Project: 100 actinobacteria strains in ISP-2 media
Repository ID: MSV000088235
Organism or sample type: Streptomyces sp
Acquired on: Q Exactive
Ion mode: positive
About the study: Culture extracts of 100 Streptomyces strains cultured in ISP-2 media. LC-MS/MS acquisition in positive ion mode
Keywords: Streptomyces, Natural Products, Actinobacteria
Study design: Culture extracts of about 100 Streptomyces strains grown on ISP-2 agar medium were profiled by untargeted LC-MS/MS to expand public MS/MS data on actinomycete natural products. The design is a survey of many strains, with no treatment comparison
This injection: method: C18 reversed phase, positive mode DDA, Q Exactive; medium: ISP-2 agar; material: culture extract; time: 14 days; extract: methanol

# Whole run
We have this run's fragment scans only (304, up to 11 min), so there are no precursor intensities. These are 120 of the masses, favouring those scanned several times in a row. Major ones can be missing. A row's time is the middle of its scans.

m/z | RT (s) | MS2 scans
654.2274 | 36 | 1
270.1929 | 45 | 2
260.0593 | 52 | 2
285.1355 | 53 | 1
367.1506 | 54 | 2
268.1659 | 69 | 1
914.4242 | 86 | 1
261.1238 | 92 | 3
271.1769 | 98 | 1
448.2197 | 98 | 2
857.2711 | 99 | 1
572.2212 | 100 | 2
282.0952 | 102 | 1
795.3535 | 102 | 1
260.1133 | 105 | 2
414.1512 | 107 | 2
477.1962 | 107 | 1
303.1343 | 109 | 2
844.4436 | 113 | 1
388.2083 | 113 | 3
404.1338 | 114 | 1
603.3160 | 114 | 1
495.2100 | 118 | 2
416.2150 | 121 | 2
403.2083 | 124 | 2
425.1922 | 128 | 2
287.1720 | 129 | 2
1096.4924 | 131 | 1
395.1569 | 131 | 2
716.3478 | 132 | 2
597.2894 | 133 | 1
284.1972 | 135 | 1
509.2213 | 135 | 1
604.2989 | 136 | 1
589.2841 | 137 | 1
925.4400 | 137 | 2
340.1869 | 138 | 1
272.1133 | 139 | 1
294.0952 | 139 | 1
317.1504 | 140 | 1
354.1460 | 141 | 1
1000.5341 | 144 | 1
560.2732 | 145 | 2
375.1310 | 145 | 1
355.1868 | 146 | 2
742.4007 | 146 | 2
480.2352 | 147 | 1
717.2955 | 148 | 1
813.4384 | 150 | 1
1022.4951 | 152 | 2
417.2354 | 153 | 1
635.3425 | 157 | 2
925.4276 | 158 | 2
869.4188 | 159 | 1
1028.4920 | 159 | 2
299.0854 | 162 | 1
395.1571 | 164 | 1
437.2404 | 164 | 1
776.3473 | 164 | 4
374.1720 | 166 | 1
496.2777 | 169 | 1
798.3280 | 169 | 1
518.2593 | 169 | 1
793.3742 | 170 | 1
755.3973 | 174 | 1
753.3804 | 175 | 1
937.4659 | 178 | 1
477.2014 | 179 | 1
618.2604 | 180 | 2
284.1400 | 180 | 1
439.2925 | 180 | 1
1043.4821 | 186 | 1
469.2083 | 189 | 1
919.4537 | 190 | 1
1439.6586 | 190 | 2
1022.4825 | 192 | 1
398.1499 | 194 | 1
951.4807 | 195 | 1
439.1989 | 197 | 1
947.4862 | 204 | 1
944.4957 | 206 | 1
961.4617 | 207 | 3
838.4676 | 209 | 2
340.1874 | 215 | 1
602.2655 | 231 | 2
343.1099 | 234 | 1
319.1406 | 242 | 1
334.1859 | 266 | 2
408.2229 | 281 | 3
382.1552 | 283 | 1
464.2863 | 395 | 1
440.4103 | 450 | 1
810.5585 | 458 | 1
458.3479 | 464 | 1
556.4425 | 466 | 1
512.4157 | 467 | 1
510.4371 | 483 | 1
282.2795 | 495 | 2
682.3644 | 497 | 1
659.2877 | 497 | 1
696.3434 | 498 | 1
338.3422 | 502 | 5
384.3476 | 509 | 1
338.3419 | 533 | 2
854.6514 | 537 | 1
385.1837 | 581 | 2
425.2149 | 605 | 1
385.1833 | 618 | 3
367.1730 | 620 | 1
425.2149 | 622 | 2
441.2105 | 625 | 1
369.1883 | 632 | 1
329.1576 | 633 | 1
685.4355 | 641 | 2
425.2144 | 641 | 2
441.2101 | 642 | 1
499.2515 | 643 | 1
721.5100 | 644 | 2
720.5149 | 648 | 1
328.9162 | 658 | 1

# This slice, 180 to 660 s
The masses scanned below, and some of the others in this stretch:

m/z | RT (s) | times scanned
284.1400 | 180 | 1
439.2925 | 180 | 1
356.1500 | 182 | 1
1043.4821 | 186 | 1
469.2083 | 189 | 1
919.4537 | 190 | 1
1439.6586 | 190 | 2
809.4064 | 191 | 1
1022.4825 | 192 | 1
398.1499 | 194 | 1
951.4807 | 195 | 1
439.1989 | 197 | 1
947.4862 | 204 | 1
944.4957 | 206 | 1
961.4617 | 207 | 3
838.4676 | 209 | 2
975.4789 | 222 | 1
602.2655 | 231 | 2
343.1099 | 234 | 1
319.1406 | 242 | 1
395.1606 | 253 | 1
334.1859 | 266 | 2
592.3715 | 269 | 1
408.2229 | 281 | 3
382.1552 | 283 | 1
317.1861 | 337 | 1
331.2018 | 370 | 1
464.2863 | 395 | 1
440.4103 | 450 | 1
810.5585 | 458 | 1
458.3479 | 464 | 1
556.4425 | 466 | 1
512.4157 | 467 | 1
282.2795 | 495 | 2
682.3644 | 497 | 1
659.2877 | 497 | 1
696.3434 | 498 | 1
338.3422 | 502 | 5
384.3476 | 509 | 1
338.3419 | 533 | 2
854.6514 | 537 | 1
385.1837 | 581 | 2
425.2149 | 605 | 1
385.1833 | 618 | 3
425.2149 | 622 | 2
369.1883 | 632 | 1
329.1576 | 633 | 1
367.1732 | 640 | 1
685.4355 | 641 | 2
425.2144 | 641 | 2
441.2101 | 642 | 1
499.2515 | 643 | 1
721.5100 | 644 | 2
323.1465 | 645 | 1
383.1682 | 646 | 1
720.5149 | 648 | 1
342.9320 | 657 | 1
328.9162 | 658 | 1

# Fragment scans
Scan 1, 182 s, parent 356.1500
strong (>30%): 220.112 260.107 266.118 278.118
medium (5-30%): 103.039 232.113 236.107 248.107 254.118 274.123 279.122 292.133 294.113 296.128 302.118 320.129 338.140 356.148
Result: Likely formula C20H21NO5 ([M+H]+, ion C20H22NO5+). Confidence 0.82.
Annotated peaks: 103.039 C4H7O3+ | 220.112 C16H14N+ | 232.113 C17H14N+ | 236.107 C16H14NO+ | 248.107 C17H14NO+ | 254.118 C16H16NO2+ | 260.107 C18H14NO+ | 266.118 C17H16NO2+ (C3H6O3 lost) | 274.123 C19H16NO+ | 278.118 C18H16NO2+ (C2H6O3 lost) | 292.133 C19H18NO2+ (CH2O2 + H2O lost) | 294.113 C18H16NO3+ (C2H6O2 lost) | 296.128 C18H18NO3+ (C2H4O2 lost) | 302.118 C20H16NO2+ (3 H2O lost) | 320.129 C20H18NO3+ (2 H2O lost) | 338.140 C20H20NO4+ (H2O lost) | 356.148 C20H22NO5+ precursor

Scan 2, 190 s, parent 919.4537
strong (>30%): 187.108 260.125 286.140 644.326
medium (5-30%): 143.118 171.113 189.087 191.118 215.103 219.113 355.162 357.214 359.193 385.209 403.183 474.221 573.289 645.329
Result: Low-mass fragments fit 143.118 C7H15N2O+. No confident formula. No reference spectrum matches.

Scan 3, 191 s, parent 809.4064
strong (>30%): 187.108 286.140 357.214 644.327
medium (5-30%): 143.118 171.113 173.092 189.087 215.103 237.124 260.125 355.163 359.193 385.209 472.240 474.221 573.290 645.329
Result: Low-mass fragments fit 143.118 C7H15N2O+. No confident formula. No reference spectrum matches.

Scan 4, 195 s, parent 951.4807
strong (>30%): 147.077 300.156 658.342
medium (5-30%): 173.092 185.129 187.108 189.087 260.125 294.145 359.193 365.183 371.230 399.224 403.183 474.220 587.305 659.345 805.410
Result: Low-mass fragments fit 147.077 C5H11N2O3+. No confident formula. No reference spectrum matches.

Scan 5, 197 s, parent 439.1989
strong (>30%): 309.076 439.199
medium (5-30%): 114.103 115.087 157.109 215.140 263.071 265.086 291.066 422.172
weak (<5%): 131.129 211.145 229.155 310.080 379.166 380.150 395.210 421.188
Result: Likely formula C23H26N4O5 ([M+H]+, ion C23H27N4O5+). Confidence 0.91.
Annotated peaks: 114.103 C5H12N3+ | 115.087 C5H11N2O+ | 131.129 C5H15N4+ | 157.109 C6H13N4O+ | 211.145 C11H19N2O2+ | 215.140 C10H19N2O3+ | 229.155 C11H21N2O3+ | 263.071 C17H11O3+ | 265.086 C17H13O3+ | 291.066 C18H11O4+ | 309.076 C18H13O5+ | 379.166 C22H23N2O4+ (CH4N2O lost) | 380.150 C22H22NO5+ (CH5N3 lost) | 395.210 C22H27N4O3+ (CO2 lost) | 421.188 C23H25N4O4+ (H2O lost) | 422.172 C23H24N3O5+ (NH3 lost) | 439.199 C23H27N4O5+ precursor
Chance of each structure for C23H26N4O5 [M+H]+: NC(N)=NCCCCNC(=O)C=Cc1ccc2c(c1)C(C(=O)O)C(c1ccc(O)cc1)O2 (6%) | NC(N)=NCCCCNC(=O)C1c2cc(C=CC(=O)O)ccc2OC1c1ccc(O)cc1 (4%) | something else (90%)

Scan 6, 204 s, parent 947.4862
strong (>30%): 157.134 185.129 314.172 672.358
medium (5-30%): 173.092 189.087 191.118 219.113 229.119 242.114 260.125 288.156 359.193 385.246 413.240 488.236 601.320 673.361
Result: Low-mass fragments fit 157.134 C8H17N2O+. No confident formula. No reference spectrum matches.

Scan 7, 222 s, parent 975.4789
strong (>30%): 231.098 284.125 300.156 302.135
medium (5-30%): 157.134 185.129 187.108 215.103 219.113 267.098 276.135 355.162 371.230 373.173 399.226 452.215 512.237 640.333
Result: Low-mass fragments fit 157.134 C8H17N2O+. No confident formula. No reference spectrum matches.

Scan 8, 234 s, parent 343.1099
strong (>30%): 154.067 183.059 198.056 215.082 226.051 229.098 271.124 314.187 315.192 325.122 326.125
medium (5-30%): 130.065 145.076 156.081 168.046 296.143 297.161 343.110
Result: Low-mass fragments fit 156.081 C11H10N+, 145.076 C9H9N2+, 130.065 C9H8N+. No confident formula. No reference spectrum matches.

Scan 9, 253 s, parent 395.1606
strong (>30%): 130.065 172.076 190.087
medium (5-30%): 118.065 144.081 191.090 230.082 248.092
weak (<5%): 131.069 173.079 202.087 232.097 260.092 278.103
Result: Likely formula C22H22N2O5 ([M+H]+, ion C22H23N2O5+). Confidence 0.94. Likely class: Indoles and derivatives.
Annotated peaks: 118.065 C8H8N+ | 130.065 C9H8N+ | 144.081 C10H10N+ | 172.076 C11H10NO+ | 190.087 C11H12NO2+ | 202.087 C12H12NO2+ | 230.082 C13H12NO3+ | 248.092 C13H14NO4+
Chance of each structure for C22H22N2O5 [M+H]+: O=C(O)C(O)Cc1c(C(c2c[nH]c3ccccc23)C(O)CO)[nH]c2ccccc12 (in silico) (13%) | something else (87%)

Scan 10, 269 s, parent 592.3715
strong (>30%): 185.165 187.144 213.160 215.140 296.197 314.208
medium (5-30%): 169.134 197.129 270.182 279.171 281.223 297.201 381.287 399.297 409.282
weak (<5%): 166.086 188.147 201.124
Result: Likely formula C30H49N5O7 ([M+H]+, ion C30H50N5O7+). Confidence 1.00.
Annotated peaks: 166.086 C9H12NO2+ | 169.134 C9H17N2O+ | 185.165 C10H21N2O+ | 187.144 C9H19N2O2+ | 197.129 C10H17N2O2+ | 213.160 C11H21N2O2+ | 215.140 C10H19N2O3+ | 270.182 C13H24N3O3+ | 279.171 C15H23N2O3+ | 281.223 C16H29N2O2+ | 296.197 C15H26N3O3+ | 314.208 C15H28N3O4+ | 381.287 C20H37N4O3+ | 399.297 C20H39N4O4+ | 409.282 C21H37N4O4+

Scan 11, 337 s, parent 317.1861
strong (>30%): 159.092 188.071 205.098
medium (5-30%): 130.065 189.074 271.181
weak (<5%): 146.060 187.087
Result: Likely formula C18H24N2O3 ([M+H]+, ion C18H25N2O3+). Confidence 0.98. Likely class: Carboxylic acids and derivatives.
Annotated peaks: 130.065 C9H8N+ | 146.060 C9H8NO+ | 159.092 C10H11N2+ | 187.087 C11H11N2O+ | 188.071 C11H10NO2+ | 205.098 C11H13N2O2+ | 271.181 C17H23N2O+ (CH2O2 lost)

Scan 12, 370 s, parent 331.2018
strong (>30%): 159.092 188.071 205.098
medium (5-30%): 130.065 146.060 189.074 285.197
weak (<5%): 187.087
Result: [M+H]+ of Trp-C8:0 (C19H26N2O3); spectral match. N(C(=O)CCCCCCC)C(Cc1c[nH]c2ccccc12)C(=O)O.
Annotated peaks: 130.065 C9H8N+ indolylmethyl (quinolinium) | 146.060 C9H8NO+ | 159.092 C10H11N2+ tryptophan immonium | 187.087 C11H11N2O+ | 188.071 C11H10NO2+ | 205.098 C11H13N2O2+ | 285.197 C18H25N2O+ (CH2O2 lost)

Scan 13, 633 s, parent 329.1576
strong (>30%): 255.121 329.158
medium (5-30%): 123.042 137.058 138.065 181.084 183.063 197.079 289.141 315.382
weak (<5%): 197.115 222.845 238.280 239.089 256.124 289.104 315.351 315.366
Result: Likely formula C14H26O7 ([M+Na]+, ion C14H26NaO7+). Confidence 0.79.
Annotated peaks: 123.042 C5H8NaO2+ | 137.058 C6H10NaO2+ | 181.084 C8H14NaO3+ | 183.063 C7H12NaO4+ | 197.079 C8H14NaO4+ | 197.115 C9H18NaO3+ | 239.089 C10H16NaO5+ (C4H10O2 lost) | 255.121 C11H20NaO5+ (C3H6O2 lost) | 329.158 C14H26NaO7+ precursor

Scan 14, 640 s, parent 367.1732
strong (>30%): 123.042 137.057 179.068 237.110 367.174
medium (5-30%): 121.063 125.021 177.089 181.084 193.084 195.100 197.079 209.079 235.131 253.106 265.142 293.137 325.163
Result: Likely formula C17H28O7 ([M+Na]+, ion C17H28NaO7+). Confidence 0.83.
Annotated peaks: 121.063 C6H10NaO+ | 123.042 C5H8NaO2+ | 125.021 C4H6NaO3+ | 137.057 C6H10NaO2+ | 177.089 C9H14NaO2+ | 179.068 C8H12NaO3+ | 181.084 C8H14NaO3+ | 193.084 C9H14NaO3+ | 195.100 C9H16NaO3+ | 197.079 C8H14NaO4+ | 209.079 C9H14NaO4+ | 235.131 C12H20NaO3+ | 237.110 C11H18NaO4+ | 253.106 C11H18NaO5+ | 325.163 C15H26NaO6+ (C2H2O lost) | 367.174 C17H28NaO7+ precursor

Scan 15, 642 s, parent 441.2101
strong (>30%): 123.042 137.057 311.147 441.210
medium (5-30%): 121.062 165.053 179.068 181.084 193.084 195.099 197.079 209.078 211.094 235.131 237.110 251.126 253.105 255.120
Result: Likely formula C20H34O9 ([M+Na]+, ion C20H34NaO9+). Confidence 0.86.
Annotated peaks: 121.062 C6H10NaO+ | 123.042 C5H8NaO2+ | 137.057 C6H10NaO2+ | 165.053 C7H10NaO3+ | 179.068 C8H12NaO3+ | 181.084 C8H14NaO3+ | 193.084 C9H14NaO3+ | 195.099 C9H16NaO3+ | 197.079 C8H14NaO4+ | 209.078 C9H14NaO4+ | 211.094 C9H16NaO4+ | 235.131 C12H20NaO3+ | 237.110 C11H18NaO4+ | 251.126 C12H20NaO4+ | 253.105 C11H18NaO5+ | 255.120 C11H20NaO5+ | 441.210 C20H34NaO9+ precursor

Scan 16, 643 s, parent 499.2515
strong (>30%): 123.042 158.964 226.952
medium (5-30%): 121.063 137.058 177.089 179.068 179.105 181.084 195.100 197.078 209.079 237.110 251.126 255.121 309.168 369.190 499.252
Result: Tentative composition C23H40NaO10+. Much of the strong signal is not assigned to this ion.

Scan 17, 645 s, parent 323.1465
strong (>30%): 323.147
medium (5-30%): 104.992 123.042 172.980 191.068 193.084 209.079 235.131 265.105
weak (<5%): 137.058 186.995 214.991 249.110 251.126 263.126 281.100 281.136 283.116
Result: Tentative composition C15H24NaO6+. Confidence 0.70.
Annotated peaks: 123.042 C5H8NaO2+ | 137.058 C6H10NaO2+ | 191.068 C9H12NaO3+ | 193.084 C9H14NaO3+ | 209.079 C9H14NaO4+ | 235.131 C12H20NaO3+ (C3H4O3 lost) | 249.110 C12H18NaO4+ (C3H6O2 lost) | 251.126 C12H20NaO4+ (C3H4O2 lost) | 263.126 C13H20NaO4+ (C2H4O2 lost) | 265.105 C12H18NaO5+ (C3H6O lost) | 281.100 C12H18NaO6+ (C3H6 lost) | 281.136 C13H22NaO5+ (C2H2O lost) | 323.147 C15H24NaO6+ precursor

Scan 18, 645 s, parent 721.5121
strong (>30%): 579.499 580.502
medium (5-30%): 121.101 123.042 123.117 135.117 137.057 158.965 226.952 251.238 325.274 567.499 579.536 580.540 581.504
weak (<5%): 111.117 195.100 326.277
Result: Tentative composition C37H74N2O9P+. This ion alone may not settle the call.

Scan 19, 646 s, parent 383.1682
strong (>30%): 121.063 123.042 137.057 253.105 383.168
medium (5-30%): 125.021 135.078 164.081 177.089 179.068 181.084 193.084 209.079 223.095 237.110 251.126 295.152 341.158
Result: Likely formula C17H28O8 ([M+Na]+, ion C17H28NaO8+). Confidence 0.82.
Annotated peaks: 121.063 C6H10NaO+ | 123.042 C5H8NaO2+ | 125.021 C4H6NaO3+ | 135.078 C7H12NaO+ | 137.057 C6H10NaO2+ | 177.089 C9H14NaO2+ | 179.068 C8H12NaO3+ | 181.084 C8H14NaO3+ | 193.084 C9H14NaO3+ | 209.079 C9H14NaO4+ | 223.095 C10H16NaO4+ | 237.110 C11H18NaO4+ | 251.126 C12H20NaO4+ | 253.105 C11H18NaO5+ | 295.152 C14H24NaO5+ (C3H4O3 lost) | 341.158 C15H26NaO7+ (C2H2O lost) | 383.168 C17H28NaO8+ precursor

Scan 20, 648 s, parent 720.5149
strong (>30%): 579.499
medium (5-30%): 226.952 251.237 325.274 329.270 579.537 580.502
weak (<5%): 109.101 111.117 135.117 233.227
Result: Tentative composition C38H75NO9P+. Confidence 0.58.
Annotated peaks: 251.237 C17H31O+ | 325.274 C20H37O3+ | 329.270 C19H37O4+ | 579.499 C36H67O5+ | 579.537 C37H71O4+

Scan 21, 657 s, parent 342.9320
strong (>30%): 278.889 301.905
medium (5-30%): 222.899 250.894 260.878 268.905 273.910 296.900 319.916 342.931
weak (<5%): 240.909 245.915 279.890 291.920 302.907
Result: Likely inorganic or metal-containing ion. Confidence 0.80.

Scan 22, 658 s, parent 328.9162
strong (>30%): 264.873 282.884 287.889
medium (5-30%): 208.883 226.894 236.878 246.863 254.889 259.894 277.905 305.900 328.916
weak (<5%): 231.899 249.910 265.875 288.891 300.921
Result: Likely inorganic or metal-containing ion. Confidence 0.80.

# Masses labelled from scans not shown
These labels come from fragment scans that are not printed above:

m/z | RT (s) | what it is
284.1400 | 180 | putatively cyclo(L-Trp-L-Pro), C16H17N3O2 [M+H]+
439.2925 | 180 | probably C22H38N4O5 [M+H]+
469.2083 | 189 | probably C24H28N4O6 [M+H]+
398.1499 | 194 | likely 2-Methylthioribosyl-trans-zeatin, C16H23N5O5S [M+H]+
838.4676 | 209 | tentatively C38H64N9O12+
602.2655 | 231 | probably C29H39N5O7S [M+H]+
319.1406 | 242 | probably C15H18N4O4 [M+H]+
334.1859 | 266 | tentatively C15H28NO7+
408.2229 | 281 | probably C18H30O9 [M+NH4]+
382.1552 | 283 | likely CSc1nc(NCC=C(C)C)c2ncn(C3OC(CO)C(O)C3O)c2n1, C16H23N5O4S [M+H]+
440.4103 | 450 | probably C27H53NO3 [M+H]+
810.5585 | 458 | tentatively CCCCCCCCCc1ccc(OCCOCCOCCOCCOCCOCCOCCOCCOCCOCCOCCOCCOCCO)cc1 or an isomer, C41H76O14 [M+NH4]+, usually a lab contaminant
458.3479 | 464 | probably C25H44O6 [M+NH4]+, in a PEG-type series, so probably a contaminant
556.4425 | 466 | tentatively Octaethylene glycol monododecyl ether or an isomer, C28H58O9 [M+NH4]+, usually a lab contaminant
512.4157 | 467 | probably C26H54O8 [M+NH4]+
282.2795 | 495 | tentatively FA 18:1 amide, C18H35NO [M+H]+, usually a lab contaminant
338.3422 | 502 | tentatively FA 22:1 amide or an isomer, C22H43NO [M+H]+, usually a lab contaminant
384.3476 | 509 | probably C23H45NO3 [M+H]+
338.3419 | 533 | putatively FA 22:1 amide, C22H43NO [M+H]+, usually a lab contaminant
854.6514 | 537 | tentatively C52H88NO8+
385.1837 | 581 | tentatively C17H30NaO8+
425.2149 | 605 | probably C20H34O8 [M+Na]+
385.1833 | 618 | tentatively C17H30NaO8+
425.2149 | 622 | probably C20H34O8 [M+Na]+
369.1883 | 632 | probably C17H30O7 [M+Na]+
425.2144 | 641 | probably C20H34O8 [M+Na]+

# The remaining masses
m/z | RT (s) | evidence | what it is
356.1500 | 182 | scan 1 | probably C20H21NO5 [M+H]+
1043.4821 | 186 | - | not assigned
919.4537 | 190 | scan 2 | not assigned
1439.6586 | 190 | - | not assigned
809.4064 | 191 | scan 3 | not assigned
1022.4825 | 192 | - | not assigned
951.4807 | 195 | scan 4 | not assigned
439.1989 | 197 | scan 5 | probably C23H26N4O5 [M+H]+
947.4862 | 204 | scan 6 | not assigned
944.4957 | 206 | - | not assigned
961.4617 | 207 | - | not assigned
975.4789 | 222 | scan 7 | not assigned
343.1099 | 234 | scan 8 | not assigned
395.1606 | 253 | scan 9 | probably C22H22N2O5 [M+H]+
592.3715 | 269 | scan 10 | probably C30H49N5O7 [M+H]+
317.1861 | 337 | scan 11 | probably C18H24N2O3 [M+H]+
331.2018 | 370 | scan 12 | putatively Trp-C8:0, C19H26N2O3 [M+H]+
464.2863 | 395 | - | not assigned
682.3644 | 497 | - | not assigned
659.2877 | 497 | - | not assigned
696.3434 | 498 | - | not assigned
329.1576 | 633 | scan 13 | probably C14H26O7 [M+Na]+
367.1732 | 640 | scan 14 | probably C17H28O7 [M+Na]+
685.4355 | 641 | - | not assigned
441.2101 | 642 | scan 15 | probably C20H34O9 [M+Na]+
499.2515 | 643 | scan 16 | tentatively C23H40NaO10+ (the spectrum may be mixed)
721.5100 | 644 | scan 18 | tentatively C37H74N2O9P+
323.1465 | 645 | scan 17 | tentatively C15H24NaO6+
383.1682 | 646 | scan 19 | probably C17H28O8 [M+Na]+
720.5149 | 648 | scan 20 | tentatively C38H75NO9P+
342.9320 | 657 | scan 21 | probably an inorganic or metal-containing ion
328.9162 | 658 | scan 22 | probably an inorganic or metal-containing ion